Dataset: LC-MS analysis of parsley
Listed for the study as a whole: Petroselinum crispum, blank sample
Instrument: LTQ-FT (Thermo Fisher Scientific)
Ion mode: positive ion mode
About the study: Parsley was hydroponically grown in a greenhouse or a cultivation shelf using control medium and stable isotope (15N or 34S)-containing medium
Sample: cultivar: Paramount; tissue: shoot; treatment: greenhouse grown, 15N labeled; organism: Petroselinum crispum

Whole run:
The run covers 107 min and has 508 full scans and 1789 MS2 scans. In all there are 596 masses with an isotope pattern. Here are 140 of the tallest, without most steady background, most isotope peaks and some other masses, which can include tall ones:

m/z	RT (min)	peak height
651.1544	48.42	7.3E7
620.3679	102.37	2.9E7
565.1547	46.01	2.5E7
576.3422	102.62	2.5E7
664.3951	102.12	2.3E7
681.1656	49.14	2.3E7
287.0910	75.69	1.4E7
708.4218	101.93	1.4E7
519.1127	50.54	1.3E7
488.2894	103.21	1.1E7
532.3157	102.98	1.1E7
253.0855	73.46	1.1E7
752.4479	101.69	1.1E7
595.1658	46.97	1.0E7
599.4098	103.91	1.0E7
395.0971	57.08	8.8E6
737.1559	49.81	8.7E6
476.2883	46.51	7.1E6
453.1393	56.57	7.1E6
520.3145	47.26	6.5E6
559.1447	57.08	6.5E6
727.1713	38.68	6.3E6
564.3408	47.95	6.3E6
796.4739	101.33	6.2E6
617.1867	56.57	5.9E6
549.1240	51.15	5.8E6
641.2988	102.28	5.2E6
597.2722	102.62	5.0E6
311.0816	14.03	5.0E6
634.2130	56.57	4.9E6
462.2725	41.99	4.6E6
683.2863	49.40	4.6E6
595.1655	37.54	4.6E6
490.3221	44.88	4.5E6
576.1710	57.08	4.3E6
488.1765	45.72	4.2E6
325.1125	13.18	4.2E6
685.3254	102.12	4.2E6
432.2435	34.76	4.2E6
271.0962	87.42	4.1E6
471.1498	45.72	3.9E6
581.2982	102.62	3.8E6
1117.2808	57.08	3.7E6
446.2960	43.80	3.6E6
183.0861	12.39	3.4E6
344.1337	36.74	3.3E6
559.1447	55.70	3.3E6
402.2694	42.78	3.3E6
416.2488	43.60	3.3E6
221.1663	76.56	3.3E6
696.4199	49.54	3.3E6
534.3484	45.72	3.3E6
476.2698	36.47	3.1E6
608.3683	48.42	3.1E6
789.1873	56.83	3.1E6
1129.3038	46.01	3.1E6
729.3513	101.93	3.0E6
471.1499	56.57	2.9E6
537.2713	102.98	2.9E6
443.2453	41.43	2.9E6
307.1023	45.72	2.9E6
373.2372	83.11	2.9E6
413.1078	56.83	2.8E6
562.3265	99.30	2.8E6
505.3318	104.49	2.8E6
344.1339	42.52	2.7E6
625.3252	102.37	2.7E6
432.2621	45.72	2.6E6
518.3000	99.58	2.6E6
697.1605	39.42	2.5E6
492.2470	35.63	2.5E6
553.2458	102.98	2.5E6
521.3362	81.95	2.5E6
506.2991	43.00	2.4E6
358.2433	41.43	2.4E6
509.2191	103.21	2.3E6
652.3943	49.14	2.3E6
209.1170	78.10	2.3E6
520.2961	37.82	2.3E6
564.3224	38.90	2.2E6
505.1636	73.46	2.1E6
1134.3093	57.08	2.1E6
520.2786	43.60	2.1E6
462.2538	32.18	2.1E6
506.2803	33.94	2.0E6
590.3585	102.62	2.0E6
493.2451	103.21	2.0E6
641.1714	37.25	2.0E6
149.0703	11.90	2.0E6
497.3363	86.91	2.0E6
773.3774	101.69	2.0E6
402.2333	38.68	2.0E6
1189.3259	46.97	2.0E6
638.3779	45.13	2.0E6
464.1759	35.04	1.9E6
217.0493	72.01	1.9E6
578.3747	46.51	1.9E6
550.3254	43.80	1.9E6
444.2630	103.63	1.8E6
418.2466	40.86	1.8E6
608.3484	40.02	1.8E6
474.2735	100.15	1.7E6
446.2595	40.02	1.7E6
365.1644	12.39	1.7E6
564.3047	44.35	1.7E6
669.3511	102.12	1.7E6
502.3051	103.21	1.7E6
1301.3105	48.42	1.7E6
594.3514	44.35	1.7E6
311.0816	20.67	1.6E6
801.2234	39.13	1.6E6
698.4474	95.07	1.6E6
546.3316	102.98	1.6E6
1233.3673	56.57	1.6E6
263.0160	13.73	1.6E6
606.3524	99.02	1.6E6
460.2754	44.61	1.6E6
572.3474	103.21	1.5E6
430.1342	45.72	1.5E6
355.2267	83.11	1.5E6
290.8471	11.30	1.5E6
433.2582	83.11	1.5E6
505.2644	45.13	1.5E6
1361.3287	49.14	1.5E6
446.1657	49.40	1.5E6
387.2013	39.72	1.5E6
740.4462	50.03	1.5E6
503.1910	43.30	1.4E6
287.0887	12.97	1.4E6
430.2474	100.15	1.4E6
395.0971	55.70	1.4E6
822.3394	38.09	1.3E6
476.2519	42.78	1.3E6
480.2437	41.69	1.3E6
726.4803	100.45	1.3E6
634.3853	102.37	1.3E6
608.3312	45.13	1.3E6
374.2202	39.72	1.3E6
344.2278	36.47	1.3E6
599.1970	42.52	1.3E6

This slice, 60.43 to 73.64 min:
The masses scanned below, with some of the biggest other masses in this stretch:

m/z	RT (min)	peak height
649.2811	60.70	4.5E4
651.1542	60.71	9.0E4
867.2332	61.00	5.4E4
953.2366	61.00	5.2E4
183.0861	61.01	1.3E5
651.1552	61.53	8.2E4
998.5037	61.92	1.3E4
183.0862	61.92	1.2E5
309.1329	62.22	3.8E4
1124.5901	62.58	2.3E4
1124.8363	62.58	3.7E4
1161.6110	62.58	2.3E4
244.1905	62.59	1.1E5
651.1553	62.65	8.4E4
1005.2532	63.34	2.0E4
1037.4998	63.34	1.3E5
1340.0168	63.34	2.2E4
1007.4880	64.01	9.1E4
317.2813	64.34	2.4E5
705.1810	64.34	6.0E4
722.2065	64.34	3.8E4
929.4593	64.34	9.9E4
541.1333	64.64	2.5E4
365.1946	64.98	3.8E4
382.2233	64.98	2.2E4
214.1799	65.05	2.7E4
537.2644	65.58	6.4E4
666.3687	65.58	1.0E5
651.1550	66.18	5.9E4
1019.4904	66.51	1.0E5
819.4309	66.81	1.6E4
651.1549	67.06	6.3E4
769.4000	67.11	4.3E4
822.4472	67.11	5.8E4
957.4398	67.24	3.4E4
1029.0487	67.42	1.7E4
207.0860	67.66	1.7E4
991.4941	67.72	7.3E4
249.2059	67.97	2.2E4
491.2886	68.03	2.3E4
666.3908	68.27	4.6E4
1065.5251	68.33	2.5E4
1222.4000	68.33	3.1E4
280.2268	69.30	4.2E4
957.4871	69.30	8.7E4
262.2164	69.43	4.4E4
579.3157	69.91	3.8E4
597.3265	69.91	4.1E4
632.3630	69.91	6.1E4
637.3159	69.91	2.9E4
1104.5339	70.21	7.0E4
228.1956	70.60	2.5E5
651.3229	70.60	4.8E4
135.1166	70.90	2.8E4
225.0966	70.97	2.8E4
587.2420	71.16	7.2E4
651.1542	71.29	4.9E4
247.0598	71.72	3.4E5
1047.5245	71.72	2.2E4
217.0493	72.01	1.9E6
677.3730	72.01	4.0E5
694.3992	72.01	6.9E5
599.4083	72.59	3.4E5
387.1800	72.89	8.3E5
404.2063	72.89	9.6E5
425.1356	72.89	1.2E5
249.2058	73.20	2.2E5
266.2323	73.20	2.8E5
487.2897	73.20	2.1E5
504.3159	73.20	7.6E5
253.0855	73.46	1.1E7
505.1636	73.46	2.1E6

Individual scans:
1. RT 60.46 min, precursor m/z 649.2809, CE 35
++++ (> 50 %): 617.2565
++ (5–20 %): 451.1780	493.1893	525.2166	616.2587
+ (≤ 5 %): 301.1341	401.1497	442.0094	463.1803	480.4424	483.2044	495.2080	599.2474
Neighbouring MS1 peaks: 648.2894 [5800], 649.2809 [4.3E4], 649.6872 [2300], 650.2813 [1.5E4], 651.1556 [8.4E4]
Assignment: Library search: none. Ranked ion formulas (unconfirmed): C28H45N2O15+, score 0.35. Losses from the precursor: CH4O to 617.2565.

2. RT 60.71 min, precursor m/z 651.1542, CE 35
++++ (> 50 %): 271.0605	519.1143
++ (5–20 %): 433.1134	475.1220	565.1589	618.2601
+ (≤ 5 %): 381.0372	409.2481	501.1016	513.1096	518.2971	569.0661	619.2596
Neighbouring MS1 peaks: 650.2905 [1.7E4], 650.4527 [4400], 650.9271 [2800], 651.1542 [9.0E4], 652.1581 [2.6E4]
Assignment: C29H31O17+; most likely C29H30O17 as [M+H]+. No structure assigned. Estimated probability 0.73.

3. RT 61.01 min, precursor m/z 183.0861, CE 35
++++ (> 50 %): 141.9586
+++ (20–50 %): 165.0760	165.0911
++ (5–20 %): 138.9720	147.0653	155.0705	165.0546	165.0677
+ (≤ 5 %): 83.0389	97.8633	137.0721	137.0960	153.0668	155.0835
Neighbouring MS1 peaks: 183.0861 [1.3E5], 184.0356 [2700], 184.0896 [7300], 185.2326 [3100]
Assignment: Ion formula C6H15O6+; adduct and structure open. Much of the strong signal is not assigned to this ion.

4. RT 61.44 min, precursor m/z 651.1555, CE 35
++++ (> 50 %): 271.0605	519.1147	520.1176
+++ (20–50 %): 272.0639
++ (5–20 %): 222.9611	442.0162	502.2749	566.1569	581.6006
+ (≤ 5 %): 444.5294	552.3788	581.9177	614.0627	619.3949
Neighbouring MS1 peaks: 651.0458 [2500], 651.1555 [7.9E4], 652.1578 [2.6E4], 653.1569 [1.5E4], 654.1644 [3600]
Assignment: Ion formula C29H31O17+; adduct and structure open. A better scan would help confirm this. Estimated probability 0.98.

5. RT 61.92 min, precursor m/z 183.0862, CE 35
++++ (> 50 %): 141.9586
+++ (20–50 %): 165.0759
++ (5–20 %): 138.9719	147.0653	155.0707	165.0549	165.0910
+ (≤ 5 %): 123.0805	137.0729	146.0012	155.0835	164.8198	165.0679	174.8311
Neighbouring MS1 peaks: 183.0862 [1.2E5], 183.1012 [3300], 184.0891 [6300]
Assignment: Ion formula C6H15O6+; adduct and structure open. Much of the strong signal is not assigned to this ion.

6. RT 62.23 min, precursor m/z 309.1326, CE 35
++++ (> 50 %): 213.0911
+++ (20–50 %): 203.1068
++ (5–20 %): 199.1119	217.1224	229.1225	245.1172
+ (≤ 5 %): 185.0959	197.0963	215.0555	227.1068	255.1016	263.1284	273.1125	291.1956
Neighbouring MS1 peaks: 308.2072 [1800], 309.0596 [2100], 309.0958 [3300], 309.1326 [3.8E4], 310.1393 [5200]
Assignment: C16H21O6+; most likely C16H20O6 as [M+H]+. No structure assigned. Estimated probability 0.88.

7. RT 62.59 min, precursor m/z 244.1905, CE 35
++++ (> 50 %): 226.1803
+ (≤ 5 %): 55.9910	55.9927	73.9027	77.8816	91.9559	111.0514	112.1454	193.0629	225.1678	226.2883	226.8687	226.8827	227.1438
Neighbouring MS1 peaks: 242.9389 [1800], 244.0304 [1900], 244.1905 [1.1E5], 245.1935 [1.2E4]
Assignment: Best ion formula, uncertain: C13H26NO3+. Estimated probability 0.90.

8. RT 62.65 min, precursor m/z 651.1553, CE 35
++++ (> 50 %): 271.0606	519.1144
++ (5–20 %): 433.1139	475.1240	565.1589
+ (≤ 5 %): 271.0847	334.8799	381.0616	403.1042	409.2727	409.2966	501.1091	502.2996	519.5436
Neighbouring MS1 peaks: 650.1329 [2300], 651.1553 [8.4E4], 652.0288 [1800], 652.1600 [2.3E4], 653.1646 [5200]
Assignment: C29H31O17+; most likely C29H30O17 as [M+H]+. No structure assigned. Estimated probability 0.74.

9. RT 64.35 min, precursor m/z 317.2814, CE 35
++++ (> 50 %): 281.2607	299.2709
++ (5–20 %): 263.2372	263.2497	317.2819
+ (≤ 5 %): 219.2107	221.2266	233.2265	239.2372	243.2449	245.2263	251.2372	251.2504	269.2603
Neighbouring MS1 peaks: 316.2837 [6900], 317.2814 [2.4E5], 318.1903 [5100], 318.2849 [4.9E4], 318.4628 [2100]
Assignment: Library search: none. No confident formula. Losses from the precursor: H2O to 299.2709, 2 H2O to 281.2607.

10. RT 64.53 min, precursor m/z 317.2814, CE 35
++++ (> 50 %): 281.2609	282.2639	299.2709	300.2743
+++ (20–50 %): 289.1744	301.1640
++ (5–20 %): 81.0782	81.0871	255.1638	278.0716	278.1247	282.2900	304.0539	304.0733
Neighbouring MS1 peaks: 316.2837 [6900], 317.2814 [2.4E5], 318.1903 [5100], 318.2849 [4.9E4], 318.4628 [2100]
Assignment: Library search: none. No confident formula. Losses from the precursor: H2O to 299.2709, 2 H2O to 281.2609.

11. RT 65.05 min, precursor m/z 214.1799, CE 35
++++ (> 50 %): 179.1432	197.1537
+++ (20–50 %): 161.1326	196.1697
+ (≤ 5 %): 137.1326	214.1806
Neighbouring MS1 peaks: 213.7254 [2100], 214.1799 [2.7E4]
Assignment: Ion formula C12H24NO2+; adduct and structure open. Estimated probability 0.99.

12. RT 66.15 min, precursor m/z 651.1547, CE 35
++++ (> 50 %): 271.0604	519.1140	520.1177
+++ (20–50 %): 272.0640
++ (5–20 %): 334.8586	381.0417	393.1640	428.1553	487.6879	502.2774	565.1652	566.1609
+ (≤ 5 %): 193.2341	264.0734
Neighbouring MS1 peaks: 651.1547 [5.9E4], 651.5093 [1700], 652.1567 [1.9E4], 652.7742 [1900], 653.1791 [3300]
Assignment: Ion formula C29H31O17+; adduct and structure open. A better scan would help confirm this. Estimated probability 0.98.

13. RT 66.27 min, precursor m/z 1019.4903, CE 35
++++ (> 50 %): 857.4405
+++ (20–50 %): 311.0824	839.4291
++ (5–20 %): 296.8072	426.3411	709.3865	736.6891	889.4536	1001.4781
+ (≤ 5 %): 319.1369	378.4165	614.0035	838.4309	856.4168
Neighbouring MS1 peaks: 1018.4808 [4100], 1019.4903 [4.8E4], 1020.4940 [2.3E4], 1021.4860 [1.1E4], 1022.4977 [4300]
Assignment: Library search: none. No confident formula. Losses from the precursor: H2O to 1001.4781, C6H10O5 to 857.4405, C6H12O6 to 839.4291.

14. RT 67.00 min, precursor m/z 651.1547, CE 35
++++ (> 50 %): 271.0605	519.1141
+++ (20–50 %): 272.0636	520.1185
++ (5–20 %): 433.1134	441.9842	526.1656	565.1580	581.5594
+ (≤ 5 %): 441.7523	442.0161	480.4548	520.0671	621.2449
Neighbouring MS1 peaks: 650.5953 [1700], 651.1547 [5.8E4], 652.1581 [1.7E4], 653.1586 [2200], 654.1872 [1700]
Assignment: Ion formula C29H31O17+; adduct and structure open. A better scan would help confirm this. Estimated probability 0.98.

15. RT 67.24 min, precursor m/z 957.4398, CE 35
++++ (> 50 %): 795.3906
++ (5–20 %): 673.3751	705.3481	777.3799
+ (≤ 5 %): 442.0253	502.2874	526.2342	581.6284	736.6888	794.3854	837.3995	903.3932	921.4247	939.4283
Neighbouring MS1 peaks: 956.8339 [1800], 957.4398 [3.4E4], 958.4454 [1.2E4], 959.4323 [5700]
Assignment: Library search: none. No confident formula. Losses from the precursor: C6H10O5 to 795.3906, C6H12O6 to 777.3799.

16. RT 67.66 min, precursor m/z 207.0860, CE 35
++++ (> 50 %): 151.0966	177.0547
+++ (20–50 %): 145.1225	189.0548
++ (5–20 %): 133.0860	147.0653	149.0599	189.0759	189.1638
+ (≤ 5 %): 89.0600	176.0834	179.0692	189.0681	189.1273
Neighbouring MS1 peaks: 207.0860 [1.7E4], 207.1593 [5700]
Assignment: Best ion formula, uncertain: C8H15O6+. The call may need more than this one scan. Much of the strong signal is not assigned to this ion.

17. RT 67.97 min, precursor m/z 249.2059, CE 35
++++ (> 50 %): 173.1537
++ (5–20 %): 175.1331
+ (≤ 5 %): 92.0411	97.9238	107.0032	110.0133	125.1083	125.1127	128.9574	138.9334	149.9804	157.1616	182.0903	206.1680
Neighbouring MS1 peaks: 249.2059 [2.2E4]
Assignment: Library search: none. Ranked ion formulas (unconfirmed): C13H29O4+, score 0.34.

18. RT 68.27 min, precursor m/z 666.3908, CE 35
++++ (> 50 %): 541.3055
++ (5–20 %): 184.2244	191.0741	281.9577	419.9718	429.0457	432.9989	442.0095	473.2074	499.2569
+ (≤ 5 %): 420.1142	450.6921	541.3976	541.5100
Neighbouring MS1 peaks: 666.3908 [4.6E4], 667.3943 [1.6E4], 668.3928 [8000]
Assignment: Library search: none. Ranked ion formulas (unconfirmed): C32H62NO9P2+, score 0.17.

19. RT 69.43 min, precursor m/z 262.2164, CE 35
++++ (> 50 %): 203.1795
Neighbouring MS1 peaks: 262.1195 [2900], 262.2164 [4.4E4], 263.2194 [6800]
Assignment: Ion formula C17H28NO+; adduct and structure open. Another ion of the same compound would help confirm this. Estimated probability 0.97.

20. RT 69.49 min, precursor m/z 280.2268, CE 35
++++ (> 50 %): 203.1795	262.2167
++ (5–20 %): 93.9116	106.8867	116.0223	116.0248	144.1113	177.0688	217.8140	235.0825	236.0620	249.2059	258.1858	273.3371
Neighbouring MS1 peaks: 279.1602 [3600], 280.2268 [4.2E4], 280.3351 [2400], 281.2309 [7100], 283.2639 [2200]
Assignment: Ion formula C17H30NO2+; adduct and structure open. Estimated probability 0.99.

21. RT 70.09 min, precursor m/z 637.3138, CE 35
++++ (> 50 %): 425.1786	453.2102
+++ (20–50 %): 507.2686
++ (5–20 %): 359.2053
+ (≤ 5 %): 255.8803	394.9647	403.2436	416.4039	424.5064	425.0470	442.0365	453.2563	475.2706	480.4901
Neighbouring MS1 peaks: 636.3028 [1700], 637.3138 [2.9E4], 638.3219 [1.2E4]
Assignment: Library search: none. Ranked ion formulas (unconfirmed): C38H47F2O4S+, score 0.22.

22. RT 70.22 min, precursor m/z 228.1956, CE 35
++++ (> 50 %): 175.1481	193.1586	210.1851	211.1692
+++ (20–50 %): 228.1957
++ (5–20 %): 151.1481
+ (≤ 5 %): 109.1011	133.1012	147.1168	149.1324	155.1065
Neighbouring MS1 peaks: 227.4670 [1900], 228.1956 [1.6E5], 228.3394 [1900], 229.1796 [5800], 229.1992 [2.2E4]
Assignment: C13H26NO2+; most likely C13H25NO2 as [M+H]+. No structure assigned. Estimated probability 0.90. Class: Fatty Acyls.
Candidates for C13H25NO2 [M+H]+, with the chance of each: 13-aminotridec-8-enoic acid, NCCCCC=CCCCCCCC(=O)O (0.52) | not listed (0.48)

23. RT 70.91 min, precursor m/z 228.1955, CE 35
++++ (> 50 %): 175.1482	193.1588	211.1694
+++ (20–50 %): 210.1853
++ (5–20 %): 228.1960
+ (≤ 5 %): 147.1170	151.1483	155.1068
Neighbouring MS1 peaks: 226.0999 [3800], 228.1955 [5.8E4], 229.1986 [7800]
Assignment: Ion formula C13H26NO2+; adduct and structure open. Estimated probability 0.99.

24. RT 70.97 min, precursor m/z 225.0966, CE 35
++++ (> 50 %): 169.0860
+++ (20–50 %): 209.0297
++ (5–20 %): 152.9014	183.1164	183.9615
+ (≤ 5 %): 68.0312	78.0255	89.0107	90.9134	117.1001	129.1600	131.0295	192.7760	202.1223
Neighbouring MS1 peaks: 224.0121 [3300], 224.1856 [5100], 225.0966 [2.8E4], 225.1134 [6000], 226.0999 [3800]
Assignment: Best ion formula, uncertain: C8H17O7+. Another ion of the same compound would help confirm this. Much of the strong signal is not assigned to this ion.

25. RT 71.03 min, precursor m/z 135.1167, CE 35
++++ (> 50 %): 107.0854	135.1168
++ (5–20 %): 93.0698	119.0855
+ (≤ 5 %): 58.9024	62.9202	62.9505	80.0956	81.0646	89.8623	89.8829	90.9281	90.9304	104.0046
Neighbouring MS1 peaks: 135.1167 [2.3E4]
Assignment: Ion formula C10H15+; adduct and structure open. Estimated probability 1.00.
Candidates, with the chance of each: Carveol, C=C(C)C1CC=C(C)C(O)C1 as [M+H-H2O]+ (0.12) | Pinocarveol, C=C1C(O)CC2CC1C2(C)C as [M+H-H2O]+ (0.07) | Myrtenol, CC1(C)C2CC=C(CO)C1C2 as [M+H-H2O]+ (0.06) | p-Mentha-1,3,8-triene, C=C(C)C1=CC=C(C)CC1 as [M+H]+ (0.04) | C=C(C)C1CCC(C)=CC1O as [M+H-H2O]+ (0.04) | not listed (0.67)

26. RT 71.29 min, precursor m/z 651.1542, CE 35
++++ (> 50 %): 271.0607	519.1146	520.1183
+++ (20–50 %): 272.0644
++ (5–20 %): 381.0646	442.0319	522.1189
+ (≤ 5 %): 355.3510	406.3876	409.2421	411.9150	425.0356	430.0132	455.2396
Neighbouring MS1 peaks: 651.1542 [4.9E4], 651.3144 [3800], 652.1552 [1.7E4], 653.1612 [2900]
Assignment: Ion formula C29H31O17+; adduct and structure open. A better scan would help confirm this. Estimated probability 0.98.

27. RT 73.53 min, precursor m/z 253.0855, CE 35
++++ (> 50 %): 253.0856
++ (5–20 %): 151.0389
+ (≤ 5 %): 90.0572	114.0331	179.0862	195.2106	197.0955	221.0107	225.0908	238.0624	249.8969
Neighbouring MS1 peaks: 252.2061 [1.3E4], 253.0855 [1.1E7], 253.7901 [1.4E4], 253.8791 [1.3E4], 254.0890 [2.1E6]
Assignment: Ion formula C16H13O3+; adduct and structure open. Estimated probability 1.00.

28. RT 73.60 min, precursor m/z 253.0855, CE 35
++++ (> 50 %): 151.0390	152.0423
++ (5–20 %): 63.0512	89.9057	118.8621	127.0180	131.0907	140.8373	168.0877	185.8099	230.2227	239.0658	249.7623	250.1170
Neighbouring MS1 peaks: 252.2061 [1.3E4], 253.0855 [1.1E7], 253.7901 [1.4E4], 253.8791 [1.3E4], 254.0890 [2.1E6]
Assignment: Ion formula C16H13O3+; adduct and structure open. A better scan would help confirm this. Much of the strong signal is not assigned to this ion.

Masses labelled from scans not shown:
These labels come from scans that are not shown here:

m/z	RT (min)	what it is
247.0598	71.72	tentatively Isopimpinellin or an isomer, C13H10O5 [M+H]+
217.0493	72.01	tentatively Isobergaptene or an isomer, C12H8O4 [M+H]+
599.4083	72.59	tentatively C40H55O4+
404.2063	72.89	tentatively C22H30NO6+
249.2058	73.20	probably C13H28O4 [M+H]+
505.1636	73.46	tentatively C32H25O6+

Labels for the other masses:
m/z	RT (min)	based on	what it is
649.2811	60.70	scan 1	unlabelled
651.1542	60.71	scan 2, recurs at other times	probably C29H30O17 [M+H]+ (perhaps background, or a peak's tail)
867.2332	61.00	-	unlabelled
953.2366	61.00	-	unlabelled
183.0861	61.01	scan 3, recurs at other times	probably C6H15O6+ (the spectrum may be mixed) (perhaps background, or a peak's tail)
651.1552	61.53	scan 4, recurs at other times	probably C29H31O17+ (perhaps background, or a peak's tail)
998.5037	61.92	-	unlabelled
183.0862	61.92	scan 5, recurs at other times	probably C6H15O6+ (the spectrum may be mixed) (perhaps background, or a peak's tail)
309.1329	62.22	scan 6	probably C16H20O6 [M+H]+
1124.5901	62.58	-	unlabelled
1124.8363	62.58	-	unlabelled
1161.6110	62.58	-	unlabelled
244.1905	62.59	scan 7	tentatively C13H26NO3+
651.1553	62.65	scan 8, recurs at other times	probably C29H30O17 [M+H]+ (perhaps background, or a peak's tail)
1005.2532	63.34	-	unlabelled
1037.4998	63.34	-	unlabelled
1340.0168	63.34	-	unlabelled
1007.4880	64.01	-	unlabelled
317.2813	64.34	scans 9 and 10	unlabelled
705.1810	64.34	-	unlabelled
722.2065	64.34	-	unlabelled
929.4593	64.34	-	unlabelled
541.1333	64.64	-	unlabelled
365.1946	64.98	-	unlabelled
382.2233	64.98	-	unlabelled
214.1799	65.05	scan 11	C12H24NO2+
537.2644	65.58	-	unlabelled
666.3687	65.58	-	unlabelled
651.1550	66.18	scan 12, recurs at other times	probably C29H31O17+ (perhaps background, or a peak's tail)
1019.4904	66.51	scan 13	unlabelled
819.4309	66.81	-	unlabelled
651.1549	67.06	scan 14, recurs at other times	probably C29H31O17+ (perhaps background, or a peak's tail)
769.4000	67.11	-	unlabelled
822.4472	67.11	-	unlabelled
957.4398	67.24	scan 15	unlabelled
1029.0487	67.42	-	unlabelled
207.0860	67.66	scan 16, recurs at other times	tentatively C8H15O6+ (the spectrum may be mixed) (perhaps background, or a peak's tail)
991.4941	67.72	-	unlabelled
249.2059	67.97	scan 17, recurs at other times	unlabelled (perhaps background, or a peak's tail)
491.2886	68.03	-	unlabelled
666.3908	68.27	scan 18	unlabelled
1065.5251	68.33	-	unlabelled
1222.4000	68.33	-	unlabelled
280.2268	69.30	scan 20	C17H30NO2+
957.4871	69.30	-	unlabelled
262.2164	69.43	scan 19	probably C17H28NO+
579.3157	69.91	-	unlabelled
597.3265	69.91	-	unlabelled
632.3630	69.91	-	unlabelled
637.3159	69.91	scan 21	unlabelled
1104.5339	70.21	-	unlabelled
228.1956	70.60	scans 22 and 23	probably C13H25NO2 [M+H]+
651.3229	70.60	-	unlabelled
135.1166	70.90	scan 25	C10H15+
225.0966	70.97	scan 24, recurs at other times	tentatively C8H17O7+ (the spectrum may be mixed) (perhaps background, or a peak's tail)
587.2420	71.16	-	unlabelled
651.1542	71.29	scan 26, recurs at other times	probably C29H31O17+ (perhaps background, or a peak's tail)
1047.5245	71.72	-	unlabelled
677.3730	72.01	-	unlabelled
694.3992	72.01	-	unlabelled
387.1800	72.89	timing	probably [M+H]+ of the molecule that gives 404.2063 (tentatively C22H26O6)
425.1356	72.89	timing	probably [M+K]+ of the molecule that gives 404.2063 (tentatively C22H26O6)
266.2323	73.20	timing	probably [M+NH4]+ of the molecule that gives 249.2058 (C13H28O4)
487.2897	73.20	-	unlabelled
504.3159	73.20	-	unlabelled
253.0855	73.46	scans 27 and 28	C16H13O3+

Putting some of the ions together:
- At 72.89 min, 3 masses probably come from one molecule, C22H26O6: 404.2063 [M+NH4]+, 387.1800 [M+H]+ and 425.1356 [M+K]+.
- At 73.20 min, 2 masses probably come from one molecule, C13H28O4: 249.2058 [M+H]+ and 266.2323 [M+NH4]+.